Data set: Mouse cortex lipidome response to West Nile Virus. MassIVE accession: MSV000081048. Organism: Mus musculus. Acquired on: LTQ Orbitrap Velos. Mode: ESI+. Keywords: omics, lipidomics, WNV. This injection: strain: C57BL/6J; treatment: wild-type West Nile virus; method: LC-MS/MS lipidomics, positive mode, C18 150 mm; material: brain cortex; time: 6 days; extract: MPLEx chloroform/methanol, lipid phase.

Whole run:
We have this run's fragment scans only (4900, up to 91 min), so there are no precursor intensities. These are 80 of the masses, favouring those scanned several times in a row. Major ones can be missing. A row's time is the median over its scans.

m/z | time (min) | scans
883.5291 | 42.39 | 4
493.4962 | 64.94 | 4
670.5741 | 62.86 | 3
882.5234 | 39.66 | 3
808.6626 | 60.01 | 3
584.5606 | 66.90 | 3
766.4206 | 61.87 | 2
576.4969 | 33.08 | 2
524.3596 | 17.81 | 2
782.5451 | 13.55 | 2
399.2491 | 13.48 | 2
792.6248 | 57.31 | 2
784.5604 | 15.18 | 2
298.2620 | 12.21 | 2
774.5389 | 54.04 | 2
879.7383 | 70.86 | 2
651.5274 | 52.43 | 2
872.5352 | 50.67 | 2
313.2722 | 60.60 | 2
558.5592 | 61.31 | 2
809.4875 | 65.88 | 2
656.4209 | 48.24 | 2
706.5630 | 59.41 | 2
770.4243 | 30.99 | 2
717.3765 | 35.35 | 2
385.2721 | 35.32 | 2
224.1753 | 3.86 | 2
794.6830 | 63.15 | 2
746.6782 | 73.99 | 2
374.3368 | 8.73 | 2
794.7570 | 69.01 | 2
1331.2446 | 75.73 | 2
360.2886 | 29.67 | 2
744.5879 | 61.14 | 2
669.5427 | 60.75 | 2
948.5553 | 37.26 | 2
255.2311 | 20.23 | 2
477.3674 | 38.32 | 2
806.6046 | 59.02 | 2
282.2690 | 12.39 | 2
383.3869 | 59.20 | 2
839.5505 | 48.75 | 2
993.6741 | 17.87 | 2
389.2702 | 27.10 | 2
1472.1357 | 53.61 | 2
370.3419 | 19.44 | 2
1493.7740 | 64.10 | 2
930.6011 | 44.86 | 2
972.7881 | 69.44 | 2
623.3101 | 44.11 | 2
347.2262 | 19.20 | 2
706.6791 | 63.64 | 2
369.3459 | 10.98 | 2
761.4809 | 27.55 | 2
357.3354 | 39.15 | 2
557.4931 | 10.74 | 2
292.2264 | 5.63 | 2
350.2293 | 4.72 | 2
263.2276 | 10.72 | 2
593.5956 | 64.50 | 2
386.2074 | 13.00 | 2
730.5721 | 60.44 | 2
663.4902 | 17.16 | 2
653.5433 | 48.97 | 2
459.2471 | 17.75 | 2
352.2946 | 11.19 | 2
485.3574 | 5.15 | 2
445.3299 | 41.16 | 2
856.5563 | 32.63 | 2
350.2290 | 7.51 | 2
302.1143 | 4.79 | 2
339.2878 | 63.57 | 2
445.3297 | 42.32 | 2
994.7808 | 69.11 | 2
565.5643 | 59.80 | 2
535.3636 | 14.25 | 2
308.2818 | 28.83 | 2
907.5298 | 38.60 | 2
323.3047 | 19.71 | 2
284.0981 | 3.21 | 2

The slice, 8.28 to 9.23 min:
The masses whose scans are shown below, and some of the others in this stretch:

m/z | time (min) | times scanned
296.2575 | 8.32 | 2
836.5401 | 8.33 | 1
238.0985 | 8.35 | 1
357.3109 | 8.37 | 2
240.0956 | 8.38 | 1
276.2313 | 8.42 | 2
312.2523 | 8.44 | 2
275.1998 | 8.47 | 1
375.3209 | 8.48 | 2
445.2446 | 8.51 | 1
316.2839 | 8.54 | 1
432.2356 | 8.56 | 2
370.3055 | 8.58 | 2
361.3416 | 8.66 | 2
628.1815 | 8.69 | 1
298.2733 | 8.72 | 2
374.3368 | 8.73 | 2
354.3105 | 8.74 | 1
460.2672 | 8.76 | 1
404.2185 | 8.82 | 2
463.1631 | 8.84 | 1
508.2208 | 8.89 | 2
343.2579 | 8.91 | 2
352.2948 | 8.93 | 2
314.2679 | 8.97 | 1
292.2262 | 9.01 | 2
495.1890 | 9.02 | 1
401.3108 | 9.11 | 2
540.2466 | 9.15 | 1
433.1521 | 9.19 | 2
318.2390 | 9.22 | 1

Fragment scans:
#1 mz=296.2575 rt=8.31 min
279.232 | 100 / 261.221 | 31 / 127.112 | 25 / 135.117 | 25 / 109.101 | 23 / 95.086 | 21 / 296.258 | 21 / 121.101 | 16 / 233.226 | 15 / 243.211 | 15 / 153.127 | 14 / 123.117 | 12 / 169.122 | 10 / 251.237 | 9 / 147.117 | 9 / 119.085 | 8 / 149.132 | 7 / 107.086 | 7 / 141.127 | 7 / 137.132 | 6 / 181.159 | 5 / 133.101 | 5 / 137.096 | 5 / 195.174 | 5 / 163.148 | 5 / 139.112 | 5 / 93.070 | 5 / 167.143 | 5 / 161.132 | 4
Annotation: Composition C18H34NO2+; not identified further. Confidence 0.98.
Peaks: 93.070: C7H9+ | 95.086: C7H11+ | 107.086: C8H11+ | 109.101: C8H13+ | 119.085: C9H11+ | 121.101: C9H13+ | 123.117: C9H15+ | 127.112: C8H15O+ | 133.101: C10H13+ | 135.117: C10H15+ | 137.096: C9H13O+ | 137.132: C10H17+ | 139.112: C9H15O+ | 141.127: C9H17O+ | 147.117: C11H15+ | 149.132: C11H17+ | 153.127: C10H17O+ | 161.132: C12H17+ | 163.148: C12H19+ | 167.143: C11H19O+ | 169.122: C10H17O2+ | 181.159: C12H21O+ | 195.174: C13H23O+ | 233.226: C17H29+ | 243.211: C18H27+ | 251.237: C17H31O+ | 261.221: C18H29O+ | 279.232: C18H31O2+ | 296.258: C18H34NO2+ precursor

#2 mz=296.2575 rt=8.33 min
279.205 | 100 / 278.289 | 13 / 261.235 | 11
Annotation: Composition C18H34NO2+; not identified further. This ion alone may not settle the call. Much of the strong signal is not assigned to this ion.

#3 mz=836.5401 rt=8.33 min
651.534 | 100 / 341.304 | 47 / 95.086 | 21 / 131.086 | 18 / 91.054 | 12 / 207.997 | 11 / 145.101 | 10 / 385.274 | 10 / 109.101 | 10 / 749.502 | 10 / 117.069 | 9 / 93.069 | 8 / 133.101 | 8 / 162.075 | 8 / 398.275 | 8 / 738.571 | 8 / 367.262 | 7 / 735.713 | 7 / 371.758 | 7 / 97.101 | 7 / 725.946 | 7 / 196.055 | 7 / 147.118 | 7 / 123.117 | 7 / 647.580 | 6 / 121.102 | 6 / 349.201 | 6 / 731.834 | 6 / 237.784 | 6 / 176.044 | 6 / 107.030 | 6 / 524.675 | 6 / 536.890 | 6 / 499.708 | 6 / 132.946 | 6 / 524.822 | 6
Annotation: phosphatidylserine; PS 40:6; C46H78NO10P; [M+H]+.
Peaks: 91.054: C7H7+ | 93.069: C7H9+ | 95.086: C7H11+ | 97.101: C7H13+ | 109.101: C8H13+ | 117.069: C9H9+ | 121.102: C9H13+ | 123.117: C9H15+ | 131.086: C10H11+ | 133.101: C10H13+ | 145.101: C11H13+ | 162.075: C6H12NO4+ | 341.304: C21H41O3+ | 349.201: C20H29O5+ | 385.274: C25H37O3+

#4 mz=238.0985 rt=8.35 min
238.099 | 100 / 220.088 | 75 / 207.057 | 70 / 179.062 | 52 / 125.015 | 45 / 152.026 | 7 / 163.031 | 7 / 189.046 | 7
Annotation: C13H16ClNO, seen as [M+H]+. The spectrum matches Ketamine, c1ccc(C2(NC)CCCCC2=O)c(Cl)c1 (MSI level 2). Belongs to Benzenoids / Benzene and substituted derivatives.
Peaks: 125.015: C7H6Cl+ chlorobenzyl | 152.026: C8H7ClN+ | 163.031: C10H8Cl+ | 179.062: C11H12Cl+ | 189.046: C12H10Cl+ | 207.057: C12H12ClO+ | 220.088: C13H15ClN+ | 238.099: C13H17ClNO+ precursor

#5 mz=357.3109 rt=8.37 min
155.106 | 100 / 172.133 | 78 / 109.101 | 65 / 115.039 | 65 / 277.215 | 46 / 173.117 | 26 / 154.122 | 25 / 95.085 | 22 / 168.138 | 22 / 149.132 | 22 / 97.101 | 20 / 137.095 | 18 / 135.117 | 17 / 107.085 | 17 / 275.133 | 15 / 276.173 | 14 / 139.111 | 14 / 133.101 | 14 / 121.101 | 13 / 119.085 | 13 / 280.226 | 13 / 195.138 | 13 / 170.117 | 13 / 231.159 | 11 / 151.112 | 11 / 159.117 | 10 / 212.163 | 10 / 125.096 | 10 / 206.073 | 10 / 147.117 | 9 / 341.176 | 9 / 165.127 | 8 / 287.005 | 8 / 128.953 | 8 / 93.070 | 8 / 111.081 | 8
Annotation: By mass alone: 170.117 C9H16NO2+, 168.138 C10H18NO+, 165.127 C11H17O+, 155.106 C9H15O2+, 151.112 C10H15O+, 149.132 C11H17+, 147.117 C11H15+, 135.117 C10H15+, 133.101 C10H13+, 125.096 C8H13O+, 121.101 C9H13+, 119.085 C9H11+, 115.039 C5H7O3+, 111.081 C7H11O+, 109.101 C8H13+, 107.085 C8H11+, 97.101 C7H13+, 95.085 C7H11+, 93.070 C7H9+. Tentative formulas, best first: C20H41N2O3+ 0.17. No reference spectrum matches.

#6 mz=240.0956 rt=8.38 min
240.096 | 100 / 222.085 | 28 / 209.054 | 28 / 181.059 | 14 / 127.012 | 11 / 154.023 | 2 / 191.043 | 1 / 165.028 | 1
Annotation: Tentative composition C13H17ClNO+. What was isolated is the M+2 isotope of that ion.

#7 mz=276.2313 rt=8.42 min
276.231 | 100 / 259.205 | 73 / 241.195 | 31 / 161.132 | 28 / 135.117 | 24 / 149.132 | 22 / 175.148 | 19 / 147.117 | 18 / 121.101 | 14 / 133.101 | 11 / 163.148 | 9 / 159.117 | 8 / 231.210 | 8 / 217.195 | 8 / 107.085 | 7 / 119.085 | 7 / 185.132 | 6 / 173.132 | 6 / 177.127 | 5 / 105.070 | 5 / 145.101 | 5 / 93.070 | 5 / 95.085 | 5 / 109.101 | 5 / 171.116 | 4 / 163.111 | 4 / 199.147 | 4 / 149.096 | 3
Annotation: Composition C18H30NO+; not identified further. Confidence 0.98.
Peaks: 93.070: C7H9+ | 95.085: C7H11+ | 105.070: C8H9+ | 107.085: C8H11+ | 109.101: C8H13+ | 119.085: C9H11+ | 121.101: C9H13+ | 133.101: C10H13+ | 135.117: C10H15+ | 145.101: C11H13+ | 147.117: C11H15+ | 149.096: C10H13O+ | 149.132: C11H17+ | 159.117: C12H15+ | 161.132: C12H17+ | 163.111: C11H15O+ | 163.148: C12H19+ | 173.132: C13H17+ | 175.148: C13H19+ | 177.127: C12H17O+ | 199.147: C15H19+ | 217.195: C16H25+ | 231.210: C17H27+ | 241.195: C18H25+ | 259.205: C18H27O+ | 276.231: C18H30NO+ precursor

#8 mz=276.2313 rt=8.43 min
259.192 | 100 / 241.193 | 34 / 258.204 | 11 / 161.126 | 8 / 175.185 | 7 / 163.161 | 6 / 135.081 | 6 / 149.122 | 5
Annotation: Tentative composition C18H30NO+.

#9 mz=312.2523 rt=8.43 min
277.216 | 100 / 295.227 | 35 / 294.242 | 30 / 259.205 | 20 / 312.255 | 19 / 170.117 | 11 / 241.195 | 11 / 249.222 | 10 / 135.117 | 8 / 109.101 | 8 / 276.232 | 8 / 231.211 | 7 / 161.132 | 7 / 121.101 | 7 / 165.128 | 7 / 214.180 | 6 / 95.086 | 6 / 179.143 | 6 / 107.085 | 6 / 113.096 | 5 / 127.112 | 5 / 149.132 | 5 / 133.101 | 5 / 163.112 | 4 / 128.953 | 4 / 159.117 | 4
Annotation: Composition C18H34NO3+; not identified further. Confidence 1.00.
Peaks: 95.086: C7H11+ | 107.085: C8H11+ | 109.101: C8H13+ | 113.096: C7H13O+ | 121.101: C9H13+ | 127.112: C8H15O+ | 133.101: C10H13+ | 135.117: C10H15+ | 149.132: C11H17+ | 159.117: C12H15+ | 161.132: C12H17+ | 163.112: C11H15O+ | 165.128: C11H17O+ | 170.117: C9H16NO2+ | 179.143: C12H19O+ | 214.180: C12H24NO2+ | 231.211: C17H27+ | 241.195: C18H25+ | 259.205: C18H27O+ | 276.232: C18H30NO+ | 277.216: C18H29O2+ | 294.242: C18H32NO2+ | 295.227: C18H31O3+ | 312.255: C18H34NO3+ precursor

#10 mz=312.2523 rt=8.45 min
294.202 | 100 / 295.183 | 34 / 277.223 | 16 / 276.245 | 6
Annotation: Tentative composition C18H34NO3+. This ion alone may not settle the call. Much of the strong signal is not assigned to this ion.

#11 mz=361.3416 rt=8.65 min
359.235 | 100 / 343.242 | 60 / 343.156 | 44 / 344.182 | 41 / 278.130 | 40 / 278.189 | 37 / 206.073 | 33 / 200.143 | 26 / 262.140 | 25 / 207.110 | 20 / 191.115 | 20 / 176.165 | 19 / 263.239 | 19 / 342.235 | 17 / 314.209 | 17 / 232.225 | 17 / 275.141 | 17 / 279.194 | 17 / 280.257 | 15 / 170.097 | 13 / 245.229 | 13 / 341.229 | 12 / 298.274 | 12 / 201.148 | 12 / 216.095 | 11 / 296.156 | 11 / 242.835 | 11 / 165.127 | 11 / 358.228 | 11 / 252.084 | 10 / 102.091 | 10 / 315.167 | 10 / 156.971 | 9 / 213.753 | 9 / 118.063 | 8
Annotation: No confident formula. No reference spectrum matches.

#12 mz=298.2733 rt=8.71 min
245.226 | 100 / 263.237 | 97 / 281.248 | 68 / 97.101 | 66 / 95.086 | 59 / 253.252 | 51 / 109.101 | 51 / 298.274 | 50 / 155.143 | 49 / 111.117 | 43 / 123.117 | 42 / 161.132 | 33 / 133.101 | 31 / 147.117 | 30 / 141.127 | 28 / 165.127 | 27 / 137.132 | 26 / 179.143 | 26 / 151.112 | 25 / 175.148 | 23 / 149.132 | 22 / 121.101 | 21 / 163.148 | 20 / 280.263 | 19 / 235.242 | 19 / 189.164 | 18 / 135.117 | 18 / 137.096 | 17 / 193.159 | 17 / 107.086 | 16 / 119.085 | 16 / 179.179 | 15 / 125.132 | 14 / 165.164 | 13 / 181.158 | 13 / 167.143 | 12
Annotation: Composition C18H36NO2+; not identified further. Confidence 1.00. Class: Fatty Acyls.
Peaks: 95.086: C7H11+ | 97.101: C7H13+ | 107.086: C8H11+ | 109.101: C8H13+ | 111.117: C8H15+ | 119.085: C9H11+ | 121.101: C9H13+ | 123.117: C9H15+ | 125.132: C9H17+ | 133.101: C10H13+ | 135.117: C10H15+ | 137.096: C9H13O+ | 137.132: C10H17+ | 141.127: C9H17O+ | 147.117: C11H15+ | 149.132: C11H17+ | 151.112: C10H15O+ | 155.143: C10H19O+ | 161.132: C12H17+ | 163.148: C12H19+ | 165.164: C12H21+ | 167.143: C11H19O+ | 179.179: C13H23+ | 181.158: C12H21O+ | 235.242: C17H31+ | 245.226: C18H29+ | 253.252: C17H33O+ | 263.237: C18H31O+ | 280.263: C18H34NO+ | 281.248: C18H33O2+ | 298.274: C18H36NO2+ precursor
Ranked candidates for C18H35NO2 [M+H]+: CCCCCCCCCC(=O)CCCCCCCC(N)=O (in silico) (13%) | 10-oxooctadecanamide, CCCCCCCCC(=O)CCCCCCCCC(N)=O (3%) | none of these (84%)

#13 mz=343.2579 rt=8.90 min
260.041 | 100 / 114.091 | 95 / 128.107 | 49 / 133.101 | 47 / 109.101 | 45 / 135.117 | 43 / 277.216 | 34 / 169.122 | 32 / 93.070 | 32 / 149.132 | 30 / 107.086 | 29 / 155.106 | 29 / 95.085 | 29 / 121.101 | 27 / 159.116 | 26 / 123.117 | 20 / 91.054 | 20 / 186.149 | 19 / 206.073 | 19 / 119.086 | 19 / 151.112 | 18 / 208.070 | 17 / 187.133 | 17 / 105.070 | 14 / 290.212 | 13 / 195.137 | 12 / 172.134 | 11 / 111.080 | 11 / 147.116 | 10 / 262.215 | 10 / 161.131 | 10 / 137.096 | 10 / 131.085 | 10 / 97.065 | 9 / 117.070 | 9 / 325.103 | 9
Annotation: Tentative composition C18H35N2O4+. This spectrum alone may not be enough to confirm it. Confidence 0.75.
Peaks: 91.054: C7H7+ | 93.070: C7H9+ | 95.085: C7H11+ | 97.065: C6H9O+ | 105.070: C8H9+ | 107.086: C8H11+ | 109.101: C8H13+ | 111.080: C7H11O+ | 114.091: C6H12NO+ | 117.070: C9H9+ | 119.086: C9H11+ | 121.101: C9H13+ | 123.117: C9H15+ | 128.107: C7H14NO+ | 131.085: C10H11+ | 133.101: C10H13+ | 135.117: C10H15+ | 137.096: C9H13O+ | 147.116: C11H15+ | 149.132: C11H17+ | 151.112: C10H15O+ | 155.106: C9H15O2+ | 159.116: C12H15+ | 169.122: C10H17O2+ | 186.149: C10H20NO2+ | 187.133: C10H19O3+ | 195.137: C12H19O2+ | 290.212: C18H28NO2+

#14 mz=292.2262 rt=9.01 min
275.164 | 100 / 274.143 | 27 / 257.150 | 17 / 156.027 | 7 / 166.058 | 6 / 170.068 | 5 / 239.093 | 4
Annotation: Tentative composition C18H30NO2+. Much of the strong signal is not assigned to this ion.

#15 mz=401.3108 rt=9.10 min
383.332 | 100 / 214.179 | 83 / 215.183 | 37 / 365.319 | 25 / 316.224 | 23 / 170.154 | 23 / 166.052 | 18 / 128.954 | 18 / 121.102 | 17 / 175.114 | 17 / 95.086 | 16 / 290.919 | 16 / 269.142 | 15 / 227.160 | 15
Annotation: By mass alone: 170.154 C10H20NO+, 95.086 C7H11+. No confident formula. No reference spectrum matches.

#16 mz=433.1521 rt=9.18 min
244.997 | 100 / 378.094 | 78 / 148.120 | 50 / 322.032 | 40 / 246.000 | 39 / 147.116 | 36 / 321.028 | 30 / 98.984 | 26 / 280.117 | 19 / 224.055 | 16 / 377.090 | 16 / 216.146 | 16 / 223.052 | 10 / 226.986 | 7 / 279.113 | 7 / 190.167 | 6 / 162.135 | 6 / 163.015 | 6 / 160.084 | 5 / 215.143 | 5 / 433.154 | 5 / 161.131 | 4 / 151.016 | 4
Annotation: Mass differences fit C4H8 to 377.090. By mass alone: 147.116 C11H15+. No confident formula. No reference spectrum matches.

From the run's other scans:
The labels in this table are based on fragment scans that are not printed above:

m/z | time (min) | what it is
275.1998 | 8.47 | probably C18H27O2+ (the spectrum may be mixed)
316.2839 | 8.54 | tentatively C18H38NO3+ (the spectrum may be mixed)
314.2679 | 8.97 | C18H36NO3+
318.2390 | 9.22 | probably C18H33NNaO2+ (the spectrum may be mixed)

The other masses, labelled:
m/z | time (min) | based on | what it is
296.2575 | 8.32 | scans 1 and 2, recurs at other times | C18H34NO2+ (perhaps background, or a peak's tail)
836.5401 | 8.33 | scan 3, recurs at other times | PS 40:6, C46H78NO10P [M+H]+ (perhaps background, or a peak's tail)
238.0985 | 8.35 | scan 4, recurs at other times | putatively Ketamine, C13H16ClNO [M+H]+ (perhaps background, or a peak's tail)
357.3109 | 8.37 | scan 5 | not assigned
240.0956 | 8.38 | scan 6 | perhaps an isotope peak of C13H17ClNO+
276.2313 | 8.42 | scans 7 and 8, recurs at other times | C18H30NO+ (perhaps background, or a peak's tail)
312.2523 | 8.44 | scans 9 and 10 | C18H34NO3+
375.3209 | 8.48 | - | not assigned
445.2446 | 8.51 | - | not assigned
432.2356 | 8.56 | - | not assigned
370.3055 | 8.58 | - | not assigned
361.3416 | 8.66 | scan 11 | not assigned
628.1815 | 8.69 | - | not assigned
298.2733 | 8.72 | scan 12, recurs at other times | C18H36NO2+ (perhaps background, or a peak's tail)
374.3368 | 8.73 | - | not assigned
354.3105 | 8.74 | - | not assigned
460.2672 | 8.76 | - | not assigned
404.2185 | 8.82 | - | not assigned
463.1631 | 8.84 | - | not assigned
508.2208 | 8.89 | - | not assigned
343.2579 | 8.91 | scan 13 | tentatively C18H35N2O4+
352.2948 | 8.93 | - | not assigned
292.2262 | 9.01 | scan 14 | tentatively C18H30NO2+ (the spectrum may be mixed)
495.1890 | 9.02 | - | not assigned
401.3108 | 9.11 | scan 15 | not assigned
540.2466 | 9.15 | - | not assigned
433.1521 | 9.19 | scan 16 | not assigned